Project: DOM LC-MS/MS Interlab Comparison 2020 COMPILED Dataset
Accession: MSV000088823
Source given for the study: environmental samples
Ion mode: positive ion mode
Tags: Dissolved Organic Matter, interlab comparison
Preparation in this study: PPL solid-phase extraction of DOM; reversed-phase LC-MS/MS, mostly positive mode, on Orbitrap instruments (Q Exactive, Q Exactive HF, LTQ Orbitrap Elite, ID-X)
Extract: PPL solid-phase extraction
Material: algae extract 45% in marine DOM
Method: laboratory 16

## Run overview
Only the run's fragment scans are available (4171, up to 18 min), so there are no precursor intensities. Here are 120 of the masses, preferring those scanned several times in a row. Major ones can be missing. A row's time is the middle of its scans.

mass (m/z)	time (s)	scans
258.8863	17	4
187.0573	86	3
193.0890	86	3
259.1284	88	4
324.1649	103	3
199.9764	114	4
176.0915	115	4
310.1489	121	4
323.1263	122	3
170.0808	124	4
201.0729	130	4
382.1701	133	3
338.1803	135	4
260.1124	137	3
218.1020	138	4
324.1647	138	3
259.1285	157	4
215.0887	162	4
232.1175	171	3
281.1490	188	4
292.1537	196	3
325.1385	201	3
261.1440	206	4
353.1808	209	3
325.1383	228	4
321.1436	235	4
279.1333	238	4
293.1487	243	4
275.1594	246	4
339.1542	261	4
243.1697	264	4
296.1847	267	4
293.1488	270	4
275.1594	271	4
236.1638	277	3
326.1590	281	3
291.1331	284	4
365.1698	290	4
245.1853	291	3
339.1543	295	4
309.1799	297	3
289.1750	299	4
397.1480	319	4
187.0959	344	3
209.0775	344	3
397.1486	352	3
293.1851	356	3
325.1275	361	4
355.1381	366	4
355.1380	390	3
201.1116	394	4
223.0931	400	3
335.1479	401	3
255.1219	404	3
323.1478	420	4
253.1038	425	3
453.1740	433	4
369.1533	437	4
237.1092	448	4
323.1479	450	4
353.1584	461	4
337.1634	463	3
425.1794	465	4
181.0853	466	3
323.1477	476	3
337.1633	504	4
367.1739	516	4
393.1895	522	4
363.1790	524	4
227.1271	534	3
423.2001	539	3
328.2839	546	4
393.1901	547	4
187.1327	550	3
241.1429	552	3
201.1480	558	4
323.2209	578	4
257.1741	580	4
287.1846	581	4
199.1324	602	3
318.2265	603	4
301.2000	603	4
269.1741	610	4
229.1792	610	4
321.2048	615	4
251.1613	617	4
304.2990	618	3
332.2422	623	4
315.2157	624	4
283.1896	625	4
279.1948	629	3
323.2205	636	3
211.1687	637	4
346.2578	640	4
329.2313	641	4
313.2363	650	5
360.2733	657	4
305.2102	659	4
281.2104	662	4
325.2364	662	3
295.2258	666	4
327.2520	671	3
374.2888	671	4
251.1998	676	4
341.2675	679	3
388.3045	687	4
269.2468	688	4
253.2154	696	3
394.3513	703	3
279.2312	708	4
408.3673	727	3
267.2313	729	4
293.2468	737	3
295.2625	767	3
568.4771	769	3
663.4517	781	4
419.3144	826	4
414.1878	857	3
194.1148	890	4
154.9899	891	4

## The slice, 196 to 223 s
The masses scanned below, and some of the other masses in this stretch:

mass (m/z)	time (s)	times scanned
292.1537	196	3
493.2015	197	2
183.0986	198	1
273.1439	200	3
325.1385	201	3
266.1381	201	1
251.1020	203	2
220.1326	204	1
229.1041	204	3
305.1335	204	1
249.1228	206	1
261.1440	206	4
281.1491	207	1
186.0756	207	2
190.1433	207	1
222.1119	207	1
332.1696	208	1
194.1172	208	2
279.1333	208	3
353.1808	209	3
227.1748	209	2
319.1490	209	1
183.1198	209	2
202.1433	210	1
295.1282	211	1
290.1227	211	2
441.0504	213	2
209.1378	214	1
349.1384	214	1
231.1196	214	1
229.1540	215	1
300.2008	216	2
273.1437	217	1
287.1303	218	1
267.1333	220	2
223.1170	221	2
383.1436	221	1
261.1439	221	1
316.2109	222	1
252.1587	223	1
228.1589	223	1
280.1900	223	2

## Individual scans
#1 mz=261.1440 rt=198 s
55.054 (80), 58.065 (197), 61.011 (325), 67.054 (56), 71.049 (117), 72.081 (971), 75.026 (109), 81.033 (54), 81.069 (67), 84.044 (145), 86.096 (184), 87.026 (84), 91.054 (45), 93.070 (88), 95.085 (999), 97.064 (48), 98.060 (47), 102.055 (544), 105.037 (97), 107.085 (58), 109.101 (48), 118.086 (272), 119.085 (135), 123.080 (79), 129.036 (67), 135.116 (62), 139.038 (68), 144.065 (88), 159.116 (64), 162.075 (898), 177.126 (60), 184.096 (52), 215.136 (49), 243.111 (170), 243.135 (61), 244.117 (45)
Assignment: Likely formula C11H20N2O5 ([M+H]+, ion C11H21N2O5+). Class: Carboxylic acids and derivatives.

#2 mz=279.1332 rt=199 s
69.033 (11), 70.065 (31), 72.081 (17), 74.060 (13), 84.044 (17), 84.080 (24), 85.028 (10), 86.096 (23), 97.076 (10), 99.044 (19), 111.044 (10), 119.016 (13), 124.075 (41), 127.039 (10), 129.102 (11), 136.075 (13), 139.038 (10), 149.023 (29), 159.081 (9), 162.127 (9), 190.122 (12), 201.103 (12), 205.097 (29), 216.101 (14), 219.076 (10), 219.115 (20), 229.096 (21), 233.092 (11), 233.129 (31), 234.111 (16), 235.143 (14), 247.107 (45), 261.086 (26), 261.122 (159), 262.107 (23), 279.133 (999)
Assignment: Assigned product ions: 261.122 C14H17N2O3+, 247.107 C13H15N2O3+, 124.075 C7H10NO+. Ion formula C14H19N2O4+; adduct and structure open. May be an in-source fragment.

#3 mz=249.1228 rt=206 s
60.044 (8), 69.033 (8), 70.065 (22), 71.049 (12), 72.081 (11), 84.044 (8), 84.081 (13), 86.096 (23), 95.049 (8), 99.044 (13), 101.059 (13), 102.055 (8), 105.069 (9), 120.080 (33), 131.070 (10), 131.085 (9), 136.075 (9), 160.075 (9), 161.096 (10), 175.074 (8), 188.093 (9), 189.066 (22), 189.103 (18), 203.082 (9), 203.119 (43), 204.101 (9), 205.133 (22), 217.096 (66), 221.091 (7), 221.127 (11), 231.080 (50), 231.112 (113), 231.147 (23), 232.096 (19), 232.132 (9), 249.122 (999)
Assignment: Neutral losses: H2O to 231.112, CH4O to 217.096, CO2 to 205.133, C5H7NO3 to 120.080. Peaks explained: 231.112 C13H15N2O2+, 217.096 C12H13N2O2+, 205.133 C12H17N2O+, 120.080 C8H10N+, 86.096 C5H12N+, 70.065 C4H8N+. Ion formula probably C13H17N2O3+.

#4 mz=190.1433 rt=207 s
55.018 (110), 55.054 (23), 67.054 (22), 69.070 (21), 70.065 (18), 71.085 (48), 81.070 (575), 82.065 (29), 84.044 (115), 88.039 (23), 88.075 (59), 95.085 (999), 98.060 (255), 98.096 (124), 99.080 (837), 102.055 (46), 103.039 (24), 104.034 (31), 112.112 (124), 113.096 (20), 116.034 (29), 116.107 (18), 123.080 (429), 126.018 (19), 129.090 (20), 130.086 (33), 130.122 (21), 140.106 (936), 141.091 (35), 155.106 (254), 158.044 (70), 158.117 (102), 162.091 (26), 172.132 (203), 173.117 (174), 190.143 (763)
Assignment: Fragments: 140.106 C8H14NO+, 99.080 C6H11O+, 95.085 C7H11+. Ion formula C9H20NO3+; adduct and structure open.

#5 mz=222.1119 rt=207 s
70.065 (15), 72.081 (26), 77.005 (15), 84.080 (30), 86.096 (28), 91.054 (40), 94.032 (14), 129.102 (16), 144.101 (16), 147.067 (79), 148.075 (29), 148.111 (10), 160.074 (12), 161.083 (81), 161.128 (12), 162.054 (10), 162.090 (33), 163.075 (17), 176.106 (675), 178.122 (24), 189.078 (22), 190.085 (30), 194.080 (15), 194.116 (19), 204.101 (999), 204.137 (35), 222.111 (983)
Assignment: Fragment formulas: 204.101 C12H14NO2+, 176.106 C11H14NO+. Likely formula C12H15NO3 ([M+H]+, ion C12H16NO3+).

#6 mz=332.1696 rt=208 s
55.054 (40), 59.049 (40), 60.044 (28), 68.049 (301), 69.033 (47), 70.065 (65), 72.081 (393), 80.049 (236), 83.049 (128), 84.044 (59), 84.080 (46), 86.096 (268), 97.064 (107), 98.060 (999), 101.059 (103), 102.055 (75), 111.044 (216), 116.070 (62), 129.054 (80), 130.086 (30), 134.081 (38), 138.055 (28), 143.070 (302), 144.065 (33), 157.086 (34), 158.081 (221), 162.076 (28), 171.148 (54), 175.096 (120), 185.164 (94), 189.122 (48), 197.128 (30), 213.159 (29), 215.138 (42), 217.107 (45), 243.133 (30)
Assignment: Peaks explained: 98.060 C5H8NO+, 72.081 C4H10N+. Likely formula C15H25NO7 ([M+H]+, ion C15H26NO7+).

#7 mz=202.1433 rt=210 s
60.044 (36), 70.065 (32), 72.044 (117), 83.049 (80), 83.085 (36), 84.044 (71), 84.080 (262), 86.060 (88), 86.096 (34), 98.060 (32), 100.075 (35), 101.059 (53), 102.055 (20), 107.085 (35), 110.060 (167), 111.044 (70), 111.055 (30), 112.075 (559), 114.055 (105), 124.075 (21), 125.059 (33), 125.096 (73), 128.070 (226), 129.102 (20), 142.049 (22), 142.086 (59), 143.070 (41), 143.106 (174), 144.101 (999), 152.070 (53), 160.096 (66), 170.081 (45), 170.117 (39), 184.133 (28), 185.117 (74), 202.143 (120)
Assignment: Assigned product ions: 144.101 C7H14NO2+, 143.106 C8H15O2+, 128.070 C6H10NO2+, 112.075 C6H10NO+, 110.060 C6H8NO+, 84.080 C5H10N+. Likely formula C10H19NO3 ([M+H]+, ion C10H20NO3+).

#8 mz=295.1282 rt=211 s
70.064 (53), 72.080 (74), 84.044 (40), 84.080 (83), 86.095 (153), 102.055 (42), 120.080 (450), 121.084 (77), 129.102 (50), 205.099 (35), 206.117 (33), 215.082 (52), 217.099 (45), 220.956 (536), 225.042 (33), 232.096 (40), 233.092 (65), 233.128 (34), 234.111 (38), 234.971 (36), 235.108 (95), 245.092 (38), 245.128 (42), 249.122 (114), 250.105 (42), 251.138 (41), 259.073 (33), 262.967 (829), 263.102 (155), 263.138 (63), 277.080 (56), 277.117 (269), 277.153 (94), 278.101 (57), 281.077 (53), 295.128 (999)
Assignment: Neutral losses: H2O to 277.117, CH4O to 263.102, CH2O2 to 249.122, C2H4O2 to 235.108. Ion formula C14H19N2O5+; adduct and structure open. A better scan would help confirm this.

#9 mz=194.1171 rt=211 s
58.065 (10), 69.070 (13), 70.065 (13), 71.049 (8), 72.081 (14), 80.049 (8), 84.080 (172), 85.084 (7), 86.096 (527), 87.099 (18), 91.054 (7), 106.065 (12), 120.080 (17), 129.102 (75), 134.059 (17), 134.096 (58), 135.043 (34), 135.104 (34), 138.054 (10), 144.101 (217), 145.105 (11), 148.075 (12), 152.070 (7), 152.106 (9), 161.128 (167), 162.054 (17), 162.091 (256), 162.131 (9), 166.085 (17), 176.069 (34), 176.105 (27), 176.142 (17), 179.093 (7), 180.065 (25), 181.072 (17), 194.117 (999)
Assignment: Fragments: 162.091 C10H12NO+, 86.096 C5H12N+. Ion formula C11H16NO2+; adduct and structure open.

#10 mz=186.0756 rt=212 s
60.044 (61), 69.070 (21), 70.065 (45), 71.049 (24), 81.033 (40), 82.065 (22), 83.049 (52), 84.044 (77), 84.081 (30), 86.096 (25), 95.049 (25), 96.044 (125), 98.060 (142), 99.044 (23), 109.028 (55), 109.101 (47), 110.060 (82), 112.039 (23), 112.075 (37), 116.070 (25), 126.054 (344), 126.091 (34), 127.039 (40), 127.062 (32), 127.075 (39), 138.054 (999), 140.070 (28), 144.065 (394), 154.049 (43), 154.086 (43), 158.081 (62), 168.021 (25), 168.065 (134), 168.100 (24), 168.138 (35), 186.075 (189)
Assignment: Assigned ions: 168.065 C8H10NO3+, 144.065 C6H10NO3+, 138.054 C7H8NO2+, 126.054 C6H8NO2+, 98.060 C5H8NO+, 96.044 C5H6NO+. Ion formula C8H12NO4+; adduct and structure open. Class: Organooxygen compounds.

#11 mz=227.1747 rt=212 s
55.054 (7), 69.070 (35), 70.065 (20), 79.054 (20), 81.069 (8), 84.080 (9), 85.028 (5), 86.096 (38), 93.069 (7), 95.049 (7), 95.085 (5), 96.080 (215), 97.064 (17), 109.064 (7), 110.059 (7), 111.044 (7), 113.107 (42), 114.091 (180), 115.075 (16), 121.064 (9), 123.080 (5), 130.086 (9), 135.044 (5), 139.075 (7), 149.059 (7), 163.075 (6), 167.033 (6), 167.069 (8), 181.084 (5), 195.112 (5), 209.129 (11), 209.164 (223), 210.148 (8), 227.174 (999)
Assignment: Fragment formulas: 209.164 C12H21N2O+, 96.080 C6H10N+. Ion formula C12H23N2O2+; adduct and structure open.

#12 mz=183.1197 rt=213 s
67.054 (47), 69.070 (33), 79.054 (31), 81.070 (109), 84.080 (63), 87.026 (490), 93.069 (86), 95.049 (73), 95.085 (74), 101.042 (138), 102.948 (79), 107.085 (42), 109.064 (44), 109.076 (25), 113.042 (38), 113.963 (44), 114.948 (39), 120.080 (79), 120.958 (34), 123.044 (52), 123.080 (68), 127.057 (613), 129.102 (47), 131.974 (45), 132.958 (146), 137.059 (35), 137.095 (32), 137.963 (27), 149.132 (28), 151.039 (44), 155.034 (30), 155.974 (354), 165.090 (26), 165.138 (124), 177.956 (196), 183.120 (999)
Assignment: Neutral losses: C4H8 to 127.057. By mass alone: 95.085 C7H11+, 93.069 C7H9+, 84.080 C5H10N+, 81.070 C6H9+, 67.054 C5H7+.

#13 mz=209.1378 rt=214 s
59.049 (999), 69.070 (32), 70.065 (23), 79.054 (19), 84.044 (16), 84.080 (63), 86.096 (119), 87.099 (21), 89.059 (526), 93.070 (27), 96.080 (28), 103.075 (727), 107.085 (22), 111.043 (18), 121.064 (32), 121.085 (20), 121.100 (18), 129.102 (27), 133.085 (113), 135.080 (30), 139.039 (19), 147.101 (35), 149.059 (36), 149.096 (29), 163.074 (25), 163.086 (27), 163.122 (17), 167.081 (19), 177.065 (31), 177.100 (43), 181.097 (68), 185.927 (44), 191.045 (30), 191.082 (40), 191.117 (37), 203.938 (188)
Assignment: By mass alone: 133.085 C6H13O3+, 103.075 C5H11O2+, 89.059 C4H9O2+, 86.096 C5H12N+, 59.049 C3H7O+. Possible markers: 89.059 (polyethylene glycol unit).

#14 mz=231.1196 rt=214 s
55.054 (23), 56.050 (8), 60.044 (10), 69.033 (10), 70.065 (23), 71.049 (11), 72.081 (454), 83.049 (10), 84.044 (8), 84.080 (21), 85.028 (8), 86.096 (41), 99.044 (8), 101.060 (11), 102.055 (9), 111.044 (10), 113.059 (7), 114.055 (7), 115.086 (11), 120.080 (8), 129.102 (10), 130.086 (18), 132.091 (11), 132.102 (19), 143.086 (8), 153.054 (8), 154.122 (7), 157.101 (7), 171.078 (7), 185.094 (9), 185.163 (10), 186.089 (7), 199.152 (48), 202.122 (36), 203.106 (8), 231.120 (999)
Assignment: Ion formula C9H20NaO5+; adduct and structure open. Another ion of the same compound would help confirm this.

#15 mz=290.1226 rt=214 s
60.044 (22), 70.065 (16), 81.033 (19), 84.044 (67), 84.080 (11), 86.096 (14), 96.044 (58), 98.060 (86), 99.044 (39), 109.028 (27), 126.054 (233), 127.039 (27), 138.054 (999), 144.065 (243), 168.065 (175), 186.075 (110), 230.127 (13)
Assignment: Fragments: 168.065 C8H10NO3+, 144.065 C6H10NO3+, 138.054 C7H8NO2+, 126.054 C6H8NO2+. Ion formula C12H20NO7+; adduct and structure open. Class: Organooxygen compounds.

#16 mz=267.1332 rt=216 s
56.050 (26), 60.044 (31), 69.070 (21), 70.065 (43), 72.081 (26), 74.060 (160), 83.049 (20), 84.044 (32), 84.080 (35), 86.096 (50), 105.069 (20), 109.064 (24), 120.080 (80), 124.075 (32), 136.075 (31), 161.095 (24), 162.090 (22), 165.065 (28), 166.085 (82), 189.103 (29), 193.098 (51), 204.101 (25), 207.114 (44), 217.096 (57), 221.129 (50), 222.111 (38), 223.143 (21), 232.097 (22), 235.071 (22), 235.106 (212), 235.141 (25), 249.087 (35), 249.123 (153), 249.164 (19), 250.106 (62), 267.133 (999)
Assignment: Fragment formulas: 249.123 C13H17N2O3+, 235.106 C12H15N2O3+, 166.085 C9H12NO2+, 74.060 C3H8NO+. Likely formula C13H18N2O4 ([M+H]+, ion C13H19N2O4+). Class: Carboxylic acids and derivatives.
Chance of each structure for C13H18N2O4 [M+H]+: H-Thr-Phe-OH, CC(O)C(N)C(=O)NC(Cc1ccccc1)C(=O)O 0.18; other 0.82

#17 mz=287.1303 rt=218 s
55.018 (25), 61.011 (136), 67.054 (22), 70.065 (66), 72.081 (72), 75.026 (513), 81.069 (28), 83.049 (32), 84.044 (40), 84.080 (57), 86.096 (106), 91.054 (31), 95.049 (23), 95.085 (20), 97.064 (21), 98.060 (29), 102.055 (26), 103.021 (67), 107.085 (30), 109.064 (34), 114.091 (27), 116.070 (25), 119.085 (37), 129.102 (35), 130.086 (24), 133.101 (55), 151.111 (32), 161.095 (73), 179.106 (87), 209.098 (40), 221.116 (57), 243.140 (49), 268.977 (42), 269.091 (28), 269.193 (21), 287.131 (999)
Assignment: By mass alone: 133.101 C10H13+, 86.096 C5H12N+, 84.080 C5H10N+, 72.081 C4H10N+, 70.065 C4H8N+. Possible markers: 86.096 (leucine or isoleucine immonium).

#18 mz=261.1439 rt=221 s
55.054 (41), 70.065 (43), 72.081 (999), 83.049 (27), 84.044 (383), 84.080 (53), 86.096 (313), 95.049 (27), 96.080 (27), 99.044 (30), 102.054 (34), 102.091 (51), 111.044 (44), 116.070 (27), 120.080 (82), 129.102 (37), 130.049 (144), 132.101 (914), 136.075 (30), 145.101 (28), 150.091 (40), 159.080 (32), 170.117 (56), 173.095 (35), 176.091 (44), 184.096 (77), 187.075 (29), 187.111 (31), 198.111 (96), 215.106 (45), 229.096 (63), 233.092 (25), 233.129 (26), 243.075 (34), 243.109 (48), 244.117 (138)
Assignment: Neutral losses: NH3 to 244.117, C5H7NO3 to 132.101. Peaks explained: 244.117 C11H18NO5+, 132.101 C6H14NO2+, 130.049 C5H8NO3+, 86.096 C5H12N+, 84.044 C4H6NO+, 72.081 C4H10N+. [M+H]+ of C11H20N2O5; a weak lead is gamma-Glutamylleucine, CC(C)CC(NC(=O)CCC(N)C(=O)O)C(=O)O or something close to it. Class: Carboxylic acids and derivatives.

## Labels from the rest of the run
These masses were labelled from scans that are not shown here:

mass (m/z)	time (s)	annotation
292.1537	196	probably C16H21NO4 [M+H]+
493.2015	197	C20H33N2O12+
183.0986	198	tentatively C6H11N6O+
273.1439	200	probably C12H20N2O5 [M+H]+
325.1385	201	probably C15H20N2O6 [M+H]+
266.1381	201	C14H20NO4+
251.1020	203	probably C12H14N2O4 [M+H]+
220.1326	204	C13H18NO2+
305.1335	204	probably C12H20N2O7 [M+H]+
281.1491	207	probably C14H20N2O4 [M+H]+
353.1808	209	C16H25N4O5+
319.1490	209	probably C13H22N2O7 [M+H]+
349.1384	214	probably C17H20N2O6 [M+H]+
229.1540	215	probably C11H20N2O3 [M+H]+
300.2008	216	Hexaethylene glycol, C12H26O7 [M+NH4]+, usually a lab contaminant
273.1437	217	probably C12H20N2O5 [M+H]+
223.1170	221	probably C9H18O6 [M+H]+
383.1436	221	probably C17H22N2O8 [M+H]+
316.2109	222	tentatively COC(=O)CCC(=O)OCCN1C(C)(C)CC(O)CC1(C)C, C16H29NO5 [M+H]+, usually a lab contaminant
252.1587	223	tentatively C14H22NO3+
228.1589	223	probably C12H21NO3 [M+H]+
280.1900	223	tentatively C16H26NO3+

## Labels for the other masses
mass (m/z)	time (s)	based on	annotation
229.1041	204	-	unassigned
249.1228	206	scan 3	tentatively C13H17N2O3+
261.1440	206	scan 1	probably C11H20N2O5 [M+H]+
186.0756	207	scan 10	C8H12NO4+
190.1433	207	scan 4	C9H20NO3+
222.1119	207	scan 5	probably C12H15NO3 [M+H]+
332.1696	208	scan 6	probably C15H25NO7 [M+H]+
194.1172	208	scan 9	C11H16NO2+
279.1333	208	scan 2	C14H19N2O4+
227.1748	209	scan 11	C12H23N2O2+
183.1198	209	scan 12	unassigned
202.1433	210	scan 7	probably C10H19NO3 [M+H]+
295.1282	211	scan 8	probably C14H19N2O5+
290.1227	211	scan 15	C12H20NO7+
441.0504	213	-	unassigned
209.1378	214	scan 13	unassigned
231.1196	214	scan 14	probably C9H20NaO5+
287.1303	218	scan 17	unassigned
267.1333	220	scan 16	probably C13H18N2O4 [M+H]+
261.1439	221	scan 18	tentatively gamma-Glutamylleucine or an isomer, C11H20N2O5 [M+H]+